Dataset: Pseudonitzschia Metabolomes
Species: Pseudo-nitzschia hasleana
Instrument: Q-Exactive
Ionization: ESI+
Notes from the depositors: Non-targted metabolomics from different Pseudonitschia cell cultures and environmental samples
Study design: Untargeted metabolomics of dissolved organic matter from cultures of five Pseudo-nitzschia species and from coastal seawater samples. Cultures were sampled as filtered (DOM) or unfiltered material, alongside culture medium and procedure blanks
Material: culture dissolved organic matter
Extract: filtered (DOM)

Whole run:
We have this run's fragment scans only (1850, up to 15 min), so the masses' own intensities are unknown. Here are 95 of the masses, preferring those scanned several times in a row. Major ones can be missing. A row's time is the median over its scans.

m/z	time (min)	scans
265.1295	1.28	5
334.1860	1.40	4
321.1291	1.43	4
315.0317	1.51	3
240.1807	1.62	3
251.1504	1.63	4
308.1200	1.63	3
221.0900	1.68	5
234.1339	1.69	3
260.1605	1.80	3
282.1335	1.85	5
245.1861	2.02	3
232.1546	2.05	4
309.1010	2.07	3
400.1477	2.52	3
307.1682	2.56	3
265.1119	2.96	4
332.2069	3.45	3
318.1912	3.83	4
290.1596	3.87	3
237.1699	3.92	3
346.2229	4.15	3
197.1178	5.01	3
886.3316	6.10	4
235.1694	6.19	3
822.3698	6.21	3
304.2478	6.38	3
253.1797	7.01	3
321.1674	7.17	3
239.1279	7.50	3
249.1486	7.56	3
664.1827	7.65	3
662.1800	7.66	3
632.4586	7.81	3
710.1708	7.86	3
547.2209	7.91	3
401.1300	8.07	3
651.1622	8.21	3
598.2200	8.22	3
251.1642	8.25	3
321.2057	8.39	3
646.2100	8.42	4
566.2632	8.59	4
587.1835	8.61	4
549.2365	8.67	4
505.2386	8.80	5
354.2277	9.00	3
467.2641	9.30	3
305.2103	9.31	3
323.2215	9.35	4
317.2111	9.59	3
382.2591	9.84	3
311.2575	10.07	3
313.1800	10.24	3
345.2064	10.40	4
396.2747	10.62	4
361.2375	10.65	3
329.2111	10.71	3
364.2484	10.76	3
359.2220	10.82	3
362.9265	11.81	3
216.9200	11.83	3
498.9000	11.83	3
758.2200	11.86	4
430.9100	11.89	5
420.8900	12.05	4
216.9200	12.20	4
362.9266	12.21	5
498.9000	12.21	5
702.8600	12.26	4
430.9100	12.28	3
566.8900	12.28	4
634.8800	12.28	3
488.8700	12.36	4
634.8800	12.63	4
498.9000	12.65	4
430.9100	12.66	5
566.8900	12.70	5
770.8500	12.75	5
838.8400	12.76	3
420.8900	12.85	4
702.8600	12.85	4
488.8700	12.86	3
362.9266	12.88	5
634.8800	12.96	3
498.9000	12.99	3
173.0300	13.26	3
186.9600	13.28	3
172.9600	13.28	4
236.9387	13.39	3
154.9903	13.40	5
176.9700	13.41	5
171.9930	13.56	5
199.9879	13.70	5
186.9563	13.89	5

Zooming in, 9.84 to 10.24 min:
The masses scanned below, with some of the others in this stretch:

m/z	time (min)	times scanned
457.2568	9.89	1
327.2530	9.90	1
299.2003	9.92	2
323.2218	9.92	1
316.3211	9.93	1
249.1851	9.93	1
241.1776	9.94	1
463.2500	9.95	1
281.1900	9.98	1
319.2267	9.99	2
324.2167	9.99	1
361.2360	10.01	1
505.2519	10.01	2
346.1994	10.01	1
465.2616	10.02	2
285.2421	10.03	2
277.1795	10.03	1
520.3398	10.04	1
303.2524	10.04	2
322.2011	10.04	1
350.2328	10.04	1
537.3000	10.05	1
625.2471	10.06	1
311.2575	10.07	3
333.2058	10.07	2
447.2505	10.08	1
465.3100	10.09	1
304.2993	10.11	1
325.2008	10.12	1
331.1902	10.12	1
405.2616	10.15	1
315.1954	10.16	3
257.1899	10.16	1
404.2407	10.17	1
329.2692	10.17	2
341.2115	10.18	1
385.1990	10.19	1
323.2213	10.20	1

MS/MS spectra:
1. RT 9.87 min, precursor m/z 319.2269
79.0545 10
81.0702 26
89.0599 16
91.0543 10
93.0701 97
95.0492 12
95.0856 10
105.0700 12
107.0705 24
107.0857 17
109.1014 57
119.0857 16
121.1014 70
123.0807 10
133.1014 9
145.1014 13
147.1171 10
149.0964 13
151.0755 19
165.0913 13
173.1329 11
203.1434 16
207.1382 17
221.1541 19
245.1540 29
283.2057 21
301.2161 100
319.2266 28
The ion is C20H31O3+.
Annotated peaks: 79.0545 = C6H7+; 81.0702 = C6H9+; 91.0543 = C7H7+; 93.0701 = C7H9+; 95.0492 = C6H7O+; 95.0856 = C7H11+; 105.0700 = C8H9+; 107.0705 = C4H11O3+; 107.0857 = C8H11+; 109.1014 = C8H13+; 119.0857 = C9H11+; 121.1014 = C9H13+; 123.0807 = C8H11O+; 133.1014 = C10H13+; 145.1014 = C11H13+; 147.1171 = C11H15+; 149.0964 = C10H13O+; 151.0755 = C9H11O2+; 165.0913 = C10H13O2+; 173.1329 = C13H17+; 203.1434 = C14H19O+; 207.1382 = C13H19O2+; 221.1541 = C14H21O2+ loss of C6H10O; 245.1540 = C16H21O2+ loss of C4H10O; 283.2057 = C20H27O+ loss of 2 H2O; 301.2161 = C20H29O2+ loss of H2O; 319.2266 = C20H31O3+ precursor

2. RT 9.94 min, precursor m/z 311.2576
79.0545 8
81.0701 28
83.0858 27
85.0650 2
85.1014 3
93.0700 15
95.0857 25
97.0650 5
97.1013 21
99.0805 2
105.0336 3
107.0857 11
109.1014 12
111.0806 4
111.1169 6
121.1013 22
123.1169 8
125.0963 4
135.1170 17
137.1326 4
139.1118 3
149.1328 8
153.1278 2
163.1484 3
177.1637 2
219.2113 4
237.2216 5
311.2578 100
The ion is C19H35O3+. Class: Glycerolipids.
Annotated peaks: 79.0545 = C6H7+; 81.0701 = C6H9+; 83.0858 = C6H11+; 85.0650 = C5H9O+; 85.1014 = C6H13+; 93.0700 = C7H9+; 95.0857 = C7H11+; 97.0650 = C6H9O+; 97.1013 = C7H13+; 99.0805 = C6H11O+; 105.0336 = C7H5O+; 107.0857 = C8H11+; 109.1014 = C8H13+; 111.0806 = C7H11O+; 111.1169 = C8H15+; 121.1013 = C9H13+; 123.1169 = C9H15+; 125.0963 = C8H13O+; 135.1170 = C10H15+; 137.1326 = C10H17+; 139.1118 = C9H15O+; 149.1328 = C11H17+; 153.1278 = C10H17O+; 163.1484 = C12H19+; 177.1637 = C13H21+; 219.2113 = C16H27+ loss of C3H8O3; 237.2216 = C16H29O+ loss of C3H6O2; 311.2578 = C19H35O3+ precursor

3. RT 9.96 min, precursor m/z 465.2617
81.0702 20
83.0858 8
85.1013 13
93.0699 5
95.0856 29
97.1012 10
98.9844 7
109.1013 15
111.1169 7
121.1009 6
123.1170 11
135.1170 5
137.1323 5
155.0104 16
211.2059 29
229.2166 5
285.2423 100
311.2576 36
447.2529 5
A weak lead: LPG 16:1, C22H43O9P, [M+H-H2O]+.
Annotated peaks: 81.0702 = C6H9+; 83.0858 = C6H11+; 85.1013 = C6H13+; 93.0699 = C7H9+; 95.0856 = C7H11+; 97.1012 = C7H13+; 98.9844 = H4O4P+; 109.1013 = C8H13+; 111.1169 = C8H15+; 121.1009 = C9H13+; 123.1170 = C9H15+; 135.1170 = C10H15+; 137.1323 = C10H17+; 155.0104 = C3H8O5P+; 211.2059 = C14H27O+; 229.2166 = C14H29O2+; 285.2423 = C17H33O3+; 311.2576 = C19H35O3+

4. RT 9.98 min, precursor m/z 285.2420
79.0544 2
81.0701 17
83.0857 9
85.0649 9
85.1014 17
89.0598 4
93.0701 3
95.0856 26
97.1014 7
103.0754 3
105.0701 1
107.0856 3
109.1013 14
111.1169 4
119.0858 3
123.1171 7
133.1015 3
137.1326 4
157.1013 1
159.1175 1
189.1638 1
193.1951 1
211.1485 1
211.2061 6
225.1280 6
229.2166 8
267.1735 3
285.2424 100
The ion is C17H33O3+.
Annotated peaks: 79.0544 = C6H7+; 81.0701 = C6H9+; 83.0857 = C6H11+; 85.0649 = C5H9O+; 85.1014 = C6H13+; 93.0701 = C7H9+; 95.0856 = C7H11+; 97.1014 = C7H13+; 103.0754 = C5H11O2+; 105.0701 = C8H9+; 107.0856 = C8H11+; 109.1013 = C8H13+; 111.1169 = C8H15+; 119.0858 = C9H11+; 123.1171 = C9H15+; 133.1015 = C10H13+; 137.1326 = C10H17+; 189.1638 = C14H21+; 193.1951 = C14H25+ loss of C3H8O3; 211.2061 = C14H27O+ loss of C3H6O2; 229.2166 = C14H29O2+ loss of C3H4O; 285.2424 = C17H33O3+ precursor

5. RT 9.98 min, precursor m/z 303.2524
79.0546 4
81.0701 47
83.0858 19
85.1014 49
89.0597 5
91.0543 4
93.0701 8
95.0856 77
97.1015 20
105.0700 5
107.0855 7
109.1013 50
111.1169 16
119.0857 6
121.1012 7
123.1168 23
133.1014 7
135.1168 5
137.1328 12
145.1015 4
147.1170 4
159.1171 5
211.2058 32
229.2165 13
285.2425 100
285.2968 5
A weak lead: MG 14:0, C17H34O4, [M+H]+.
Annotated peaks: 79.0546 = C6H7+; 81.0701 = C6H9+; 83.0858 = C6H11+; 85.1014 = C6H13+; 91.0543 = C7H7+; 93.0701 = C7H9+; 95.0856 = C7H11+; 97.1015 = C7H13+; 105.0700 = C8H9+; 107.0855 = C8H11+; 109.1013 = C8H13+; 111.1169 = C8H15+; 119.0857 = C9H11+; 121.1012 = C9H13+; 123.1168 = C9H15+; 133.1014 = C10H13+; 135.1168 = C10H15+; 137.1328 = C10H17+; 145.1015 = C11H13+; 147.1170 = C11H15+; 159.1171 = C12H15+; 211.2058 = C14H27O+ loss of C3H8O3; 229.2165 = C14H29O2+ loss of C3H6O2; 285.2425 = C17H33O3+ loss of H2O

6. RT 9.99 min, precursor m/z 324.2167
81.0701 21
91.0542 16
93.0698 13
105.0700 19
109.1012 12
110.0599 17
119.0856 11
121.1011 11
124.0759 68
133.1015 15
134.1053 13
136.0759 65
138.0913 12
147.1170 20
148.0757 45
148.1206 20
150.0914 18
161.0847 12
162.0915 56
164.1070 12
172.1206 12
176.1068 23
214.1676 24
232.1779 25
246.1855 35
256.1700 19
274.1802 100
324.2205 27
Ion C18H30NO4+, likely [M+H]+ of C18H29NO4; structure open.
Annotated peaks: 81.0701 = C6H9+; 91.0542 = C7H7+; 93.0698 = C7H9+; 105.0700 = C8H9+; 109.1012 = C8H13+; 110.0599 = C6H8NO+; 119.0856 = C9H11+; 121.1011 = C9H13+; 124.0759 = C7H10NO+; 133.1015 = C10H13+; 136.0759 = C8H10NO+; 138.0913 = C8H12NO+; 147.1170 = C11H15+; 148.0757 = C9H10NO+; 150.0914 = C9H12NO+; 162.0915 = C10H12NO+; 164.1070 = C10H14NO+; 176.1068 = C11H14NO+; 246.1855 = C16H24NO+ loss of C2H6O3; 256.1700 = C17H22NO+; 274.1802 = C17H24NO2+; 324.2205 = C18H30NO4+ precursor

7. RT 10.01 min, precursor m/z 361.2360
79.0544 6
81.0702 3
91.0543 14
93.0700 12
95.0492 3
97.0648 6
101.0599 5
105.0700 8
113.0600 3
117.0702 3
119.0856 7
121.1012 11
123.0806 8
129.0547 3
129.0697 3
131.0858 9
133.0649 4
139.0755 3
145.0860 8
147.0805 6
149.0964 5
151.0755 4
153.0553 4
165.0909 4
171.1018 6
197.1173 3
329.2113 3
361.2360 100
The ion is C22H33O4+.
Annotated peaks: 79.0544 = C6H7+; 81.0702 = C6H9+; 91.0543 = C7H7+; 93.0700 = C7H9+; 95.0492 = C6H7O+; 97.0648 = C6H9O+; 101.0599 = C5H9O2+; 105.0700 = C8H9+; 113.0600 = C6H9O2+; 117.0702 = C9H9+; 119.0856 = C9H11+; 121.1012 = C9H13+; 123.0806 = C8H11O+; 129.0547 = C6H9O3+; 129.0697 = C10H9+; 131.0858 = C10H11+; 133.0649 = C9H9O+; 139.0755 = C8H11O2+; 145.0860 = C7H13O3+; 147.0805 = C10H11O+; 149.0964 = C10H13O+; 151.0755 = C9H11O2+; 153.0553 = C8H9O3+; 165.0909 = C10H13O2+; 171.1018 = C9H15O3+; 197.1173 = C11H17O3+; 329.2113 = C21H29O3+ loss of CH4O; 361.2360 = C22H33O4+ precursor

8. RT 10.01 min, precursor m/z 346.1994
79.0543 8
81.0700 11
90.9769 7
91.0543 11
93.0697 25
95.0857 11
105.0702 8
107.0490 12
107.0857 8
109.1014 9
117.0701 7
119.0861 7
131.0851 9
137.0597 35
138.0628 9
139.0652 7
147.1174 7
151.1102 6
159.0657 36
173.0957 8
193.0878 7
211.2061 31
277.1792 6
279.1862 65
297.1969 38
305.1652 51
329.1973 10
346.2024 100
Elutes with scan 6, and together they fit one molecule, C18H29NO4, as [M+H]+ there and [M+Na]+ here. Going by this scan only: By mass alone: 159.0657 C7H11O4+, 147.1174 C11H15+, 131.0851 C10H11+, 119.0861 C9H11+, 117.0701 C9H9+, 109.1014 C8H13+, 107.0857 C8H11+, 107.0490 C7H7O+, 105.0702 C8H9+, 95.0857 C7H11+, 93.0697 C7H9+, 91.0543 C7H7+, 81.0700 C6H9+, 79.0543 C6H7+. Possible markers: 91.0543 (benzyl or tropylium). Formula: undetermined. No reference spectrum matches.

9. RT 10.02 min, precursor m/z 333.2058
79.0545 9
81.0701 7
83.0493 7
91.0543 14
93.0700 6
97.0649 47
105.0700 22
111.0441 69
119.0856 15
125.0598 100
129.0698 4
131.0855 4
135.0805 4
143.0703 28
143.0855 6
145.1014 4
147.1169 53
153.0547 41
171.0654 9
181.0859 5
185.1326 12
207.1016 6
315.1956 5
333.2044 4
Ion C20H29O4+, likely [M+H]+ of C20H28O4; structure open.
Annotated peaks: 79.0545 = C6H7+; 81.0701 = C6H9+; 83.0493 = C5H7O+; 91.0543 = C7H7+; 93.0700 = C7H9+; 97.0649 = C6H9O+; 105.0700 = C8H9+; 111.0441 = C6H7O2+; 119.0856 = C9H11+; 125.0598 = C7H9O2+; 129.0698 = C10H9+; 131.0855 = C10H11+; 135.0805 = C9H11O+; 143.0703 = C7H11O3+; 143.0855 = C11H11+; 145.1014 = C11H13+; 147.1169 = C11H15+; 153.0547 = C8H9O3+; 171.0654 = C8H11O4+; 181.0859 = C10H13O3+; 185.1326 = C14H17+; 207.1016 = C12H15O3+; 315.1956 = C20H27O3+ loss of H2O; 333.2044 = C20H29O4+ precursor

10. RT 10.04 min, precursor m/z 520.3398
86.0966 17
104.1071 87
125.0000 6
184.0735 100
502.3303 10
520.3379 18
Lipid: LPC 18:2 (C26H50NO7P, [M+H]+).
Annotated peaks: 86.0966 = C5H12N+; 104.1071 = C5H14NO+; 125.0000 = C2H6O4P+; 184.0735 = C5H15NO4P+; 502.3303 = C26H49NO6P+ loss of H2O; 520.3379 = C26H51NO7P+ precursor

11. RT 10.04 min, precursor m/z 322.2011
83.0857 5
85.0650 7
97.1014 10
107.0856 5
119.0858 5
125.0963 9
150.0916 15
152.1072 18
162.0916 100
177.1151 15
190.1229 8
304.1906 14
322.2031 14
The ion is C18H28NO4+.
Annotated peaks: 83.0857 = C6H11+; 85.0650 = C5H9O+; 97.1014 = C7H13+; 107.0856 = C8H11+; 119.0858 = C9H11+; 125.0963 = C8H13O+; 150.0916 = C9H12NO+; 152.1072 = C9H14NO+; 162.0916 = C10H12NO+; 177.1151 = C11H15NO+•; 190.1229 = C12H16NO+; 304.1906 = C18H26NO3+ loss of H2O; 322.2031 = C18H28NO4+ precursor

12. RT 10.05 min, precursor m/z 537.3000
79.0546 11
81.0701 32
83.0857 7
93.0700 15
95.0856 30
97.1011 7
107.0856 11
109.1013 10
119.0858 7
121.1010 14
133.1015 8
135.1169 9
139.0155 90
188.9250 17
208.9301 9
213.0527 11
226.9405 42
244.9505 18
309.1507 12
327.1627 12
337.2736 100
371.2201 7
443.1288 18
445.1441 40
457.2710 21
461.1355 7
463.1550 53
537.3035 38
By mass alone: 135.1169 C10H15+, 133.1015 C10H13+, 121.1010 C9H13+, 119.0858 C9H11+, 109.1013 C8H13+, 107.0856 C8H11+, 97.1011 C7H13+, 95.0856 C7H11+, 93.0700 C7H9+, 83.0857 C6H11+, 81.0701 C6H9+, 79.0546 C6H7+. Formula: undetermined. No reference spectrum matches.

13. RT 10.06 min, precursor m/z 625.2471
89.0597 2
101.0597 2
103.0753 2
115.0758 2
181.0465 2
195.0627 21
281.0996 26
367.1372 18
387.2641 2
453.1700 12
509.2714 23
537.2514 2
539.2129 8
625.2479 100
[M+Na]+ of C28H42O14; best candidate, uncertain: CC1CC(=O)OC(C)CC(=O)OC(C)CC(=O)OC(C)CC(=O)OC(C)CC(=O)OC(C)CC(=O)OC(C)CC(=O)O1. Class: Carboxylic acids and derivatives.
Annotated peaks: 89.0597 = C4H9O2+; 101.0597 = C5H9O2+; 103.0753 = C5H11O2+; 115.0758 = C6H11O2+; 181.0465 = C7H10NaO4+; 195.0627 = C8H12NaO4+; 281.0996 = C12H18NaO6+; 367.1372 = C16H24NaO8+; 509.2714 = C25H42NaO9+; 539.2129 = C26H35O12+; 625.2479 = C28H42NaO14+ precursor
Chance of each structure for C28H42O14 [M+Na]+: CC1CC(=O)OC(C)CC(=O)OC(C)CC(=O)OC(C)CC(=O)OC(C)CC(=O)OC(C)CC(=O)OC(C)CC(=O)O1, p=55%; CCC1OC(=O)C(CC)OC(=O)C(CC)OC(=O)C(CC)OC(=O)C(CC)OC(=O)C(CC)OC(=O)C(CC)OC1=O, p=6%; other, p=39%

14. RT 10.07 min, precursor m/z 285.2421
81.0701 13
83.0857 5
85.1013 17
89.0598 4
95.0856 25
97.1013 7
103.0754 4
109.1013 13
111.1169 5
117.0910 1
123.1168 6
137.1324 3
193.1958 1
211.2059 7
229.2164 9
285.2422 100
Comes out with scan 5, and the two masses fit one molecule, C17H34O4, as [M+H]+ there and [M+H-H2O]+ here. So this ion is probably C17H33O3+.
Annotated peaks: 81.0701 = C6H9+; 83.0857 = C6H11+; 85.1013 = C6H13+; 95.0856 = C7H11+; 97.1013 = C7H13+; 103.0754 = C5H11O2+; 109.1013 = C8H13+; 111.1169 = C8H15+; 117.0910 = C6H13O2+; 123.1168 = C9H15+; 137.1324 = C10H17+; 193.1958 = C14H25+ loss of C3H8O3; 211.2059 = C14H27O+ loss of C3H6O2; 229.2164 = C14H29O2+ loss of C3H4O; 285.2422 = C17H33O3+ precursor

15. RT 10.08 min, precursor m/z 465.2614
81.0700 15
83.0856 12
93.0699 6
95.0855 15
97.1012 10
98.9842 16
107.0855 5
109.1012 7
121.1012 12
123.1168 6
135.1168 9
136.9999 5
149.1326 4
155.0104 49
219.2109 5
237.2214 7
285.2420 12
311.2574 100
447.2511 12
Ion formula probably C22H42O8P+.
Annotated peaks: 81.0700 = C6H9+; 83.0856 = C6H11+; 93.0699 = C7H9+; 95.0855 = C7H11+; 97.1012 = C7H13+; 98.9842 = H4O4P+; 107.0855 = C8H11+; 109.1012 = C8H13+; 121.1012 = C9H13+; 123.1168 = C9H15+; 135.1168 = C10H15+; 136.9999 = C3H6O4P+; 149.1326 = C11H17+; 155.0104 = C3H8O5P+; 219.2109 = C16H27+; 237.2214 = C16H29O+; 285.2420 = C17H33O3+; 311.2574 = C19H35O3+; 447.2511 = C22H40O7P+ loss of H2O

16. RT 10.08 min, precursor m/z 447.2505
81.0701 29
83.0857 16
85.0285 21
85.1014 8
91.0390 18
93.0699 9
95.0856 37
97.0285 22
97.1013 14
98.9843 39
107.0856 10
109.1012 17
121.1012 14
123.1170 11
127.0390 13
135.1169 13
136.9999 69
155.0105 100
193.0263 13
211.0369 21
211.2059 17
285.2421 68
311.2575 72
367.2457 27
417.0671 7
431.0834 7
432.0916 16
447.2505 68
Appears at about the same time as scan 3, and the two masses fit one molecule, C22H43O9P, as [M+H-H2O]+ there and [M+H-2H2O]+ here. The ion is then C22H40O7P+.
Annotated peaks: 81.0701 = C6H9+; 83.0857 = C6H11+; 85.0285 = C4H5O2+; 85.1014 = C6H13+; 91.0390 = C3H7O3+; 93.0699 = C7H9+; 95.0856 = C7H11+; 97.0285 = C5H5O2+; 97.1013 = C7H13+; 98.9843 = H4O4P+; 107.0856 = C8H11+; 109.1012 = C8H13+; 121.1012 = C9H13+; 123.1170 = C9H15+; 127.0390 = C6H7O3+; 135.1169 = C10H15+; 136.9999 = C3H6O4P+; 155.0105 = C3H8O5P+; 193.0263 = C6H10O5P+; 211.0369 = C6H12O6P+; 211.2059 = C14H27O+; 285.2421 = C17H33O3+; 311.2575 = C19H35O3+; 447.2505 = C22H40O7P+ precursor

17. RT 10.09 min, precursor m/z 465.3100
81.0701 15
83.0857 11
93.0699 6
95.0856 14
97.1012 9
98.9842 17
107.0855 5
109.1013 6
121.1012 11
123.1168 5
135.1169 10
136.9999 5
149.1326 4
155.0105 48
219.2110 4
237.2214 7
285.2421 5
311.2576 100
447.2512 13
By mass alone: 135.1169 C10H15+, 121.1012 C9H13+, 109.1013 C8H13+, 97.1012 C7H13+, 95.0856 C7H11+, 93.0699 C7H9+, 83.0857 C6H11+, 81.0701 C6H9+. Formula: undetermined. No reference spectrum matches.

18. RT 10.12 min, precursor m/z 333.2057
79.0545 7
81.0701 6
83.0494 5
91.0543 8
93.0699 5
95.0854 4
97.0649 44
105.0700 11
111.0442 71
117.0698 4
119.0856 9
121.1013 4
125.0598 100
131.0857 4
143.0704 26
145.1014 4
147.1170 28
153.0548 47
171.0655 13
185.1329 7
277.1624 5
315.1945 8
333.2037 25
The ion is C20H29O4+.
Annotated peaks: 79.0545 = C6H7+; 81.0701 = C6H9+; 83.0494 = C5H7O+; 91.0543 = C7H7+; 93.0699 = C7H9+; 95.0854 = C7H11+; 97.0649 = C6H9O+; 105.0700 = C8H9+; 111.0442 = C6H7O2+; 117.0698 = C9H9+; 119.0856 = C9H11+; 121.1013 = C9H13+; 125.0598 = C7H9O2+; 131.0857 = C10H11+; 143.0704 = C7H11O3+; 145.1014 = C11H13+; 147.1170 = C11H15+; 153.0548 = C8H9O3+; 171.0655 = C8H11O4+; 185.1329 = C14H17+; 315.1945 = C20H27O3+ loss of H2O; 333.2037 = C20H29O4+ precursor

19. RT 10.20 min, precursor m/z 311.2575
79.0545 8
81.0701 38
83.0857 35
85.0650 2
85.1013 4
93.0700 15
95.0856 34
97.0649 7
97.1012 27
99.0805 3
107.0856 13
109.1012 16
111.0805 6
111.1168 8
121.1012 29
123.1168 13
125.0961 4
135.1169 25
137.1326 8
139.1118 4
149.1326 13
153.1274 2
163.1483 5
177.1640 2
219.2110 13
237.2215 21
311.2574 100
The ion is C19H35O3+. Class: Glycerolipids.
Annotated peaks: 79.0545 = C6H7+; 81.0701 = C6H9+; 83.0857 = C6H11+; 85.0650 = C5H9O+; 85.1013 = C6H13+; 93.0700 = C7H9+; 95.0856 = C7H11+; 97.0649 = C6H9O+; 97.1012 = C7H13+; 99.0805 = C6H11O+; 107.0856 = C8H11+; 109.1012 = C8H13+; 111.0805 = C7H11O+; 111.1168 = C8H15+; 121.1012 = C9H13+; 123.1168 = C9H15+; 125.0961 = C8H13O+; 135.1169 = C10H15+; 137.1326 = C10H17+; 139.1118 = C9H15O+; 149.1326 = C11H17+; 153.1274 = C10H17O+; 163.1483 = C12H19+; 177.1640 = C13H21+; 219.2110 = C16H27+ loss of C3H8O3; 237.2215 = C16H29O+ loss of C3H6O2; 311.2574 = C19H35O3+ precursor

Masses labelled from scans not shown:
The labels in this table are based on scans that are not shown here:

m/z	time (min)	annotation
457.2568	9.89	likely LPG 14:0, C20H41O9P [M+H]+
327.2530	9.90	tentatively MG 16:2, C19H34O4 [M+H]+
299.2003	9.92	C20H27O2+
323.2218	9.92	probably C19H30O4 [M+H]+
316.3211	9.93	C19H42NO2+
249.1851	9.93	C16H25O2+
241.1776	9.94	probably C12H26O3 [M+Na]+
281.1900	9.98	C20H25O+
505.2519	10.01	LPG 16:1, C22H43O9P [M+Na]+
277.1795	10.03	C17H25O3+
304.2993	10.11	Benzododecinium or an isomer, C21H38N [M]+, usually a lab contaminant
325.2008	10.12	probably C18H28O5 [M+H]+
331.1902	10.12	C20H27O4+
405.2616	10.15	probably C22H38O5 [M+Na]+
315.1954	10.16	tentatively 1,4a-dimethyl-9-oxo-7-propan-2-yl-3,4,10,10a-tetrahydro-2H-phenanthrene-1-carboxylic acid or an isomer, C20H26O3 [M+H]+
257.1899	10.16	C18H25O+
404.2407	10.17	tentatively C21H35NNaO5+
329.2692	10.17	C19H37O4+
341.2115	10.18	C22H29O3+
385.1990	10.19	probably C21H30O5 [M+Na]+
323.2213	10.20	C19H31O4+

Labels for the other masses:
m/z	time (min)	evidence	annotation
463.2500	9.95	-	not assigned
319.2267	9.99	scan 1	C20H31O3+
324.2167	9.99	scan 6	probably C18H29NO4 [M+H]+
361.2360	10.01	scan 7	C22H33O4+
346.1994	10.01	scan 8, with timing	probably [M+Na]+ of the molecule that gives 324.2167 (C18H29NO4)
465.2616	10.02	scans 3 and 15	tentatively LPG 16:1, C22H43O9P [M+H-H2O]+
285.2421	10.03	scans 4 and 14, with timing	probably [M+H-H2O]+ of the molecule that gives 303.2524 (tentatively MG 14:0)
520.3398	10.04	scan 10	LPC 18:2, C26H50NO7P [M+H]+
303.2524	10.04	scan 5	tentatively MG 14:0, C17H34O4 [M+H]+
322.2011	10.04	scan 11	C18H28NO4+
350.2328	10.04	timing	probably [M+NH4]+ of the molecule that gives 333.2058 (C20H28O4)
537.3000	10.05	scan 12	not assigned
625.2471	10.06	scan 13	tentatively CC1CC(=O)OC(C)CC(=O)OC(C)CC(=O)OC(C)CC(=O)OC(C)CC(=O)OC(C)CC(=O)OC(C)CC(=O)O1, C28H42O14 [M+Na]+, usually a lab contaminant
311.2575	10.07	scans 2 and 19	C19H35O3+
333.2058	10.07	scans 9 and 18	probably C20H28O4 [M+H]+
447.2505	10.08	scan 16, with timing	probably [M+H-2H2O]+ of the molecule that gives 465.2616 (tentatively LPG 16:1)
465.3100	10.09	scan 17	not assigned

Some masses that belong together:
- At 9.99 min, 2 masses probably come from one molecule, C18H29NO4: 324.2167 [M+H]+ and 346.1994 [M+Na]+.
- At 10.02 min, 2 masses probably come from one molecule, tentatively LPG 16:1 (C22H43O9P): 465.2616 [M+H-H2O]+ and 447.2505 [M+H-2H2O]+.
- At 10.04 min, 2 masses probably come from one molecule, tentatively MG 14:0 (C17H34O4): 303.2524 [M+H]+ and 285.2421 [M+H-H2O]+.
- At 10.07 min, 2 masses probably come from one molecule, C20H28O4: 333.2058 [M+H]+ and 350.2328 [M+NH4]+.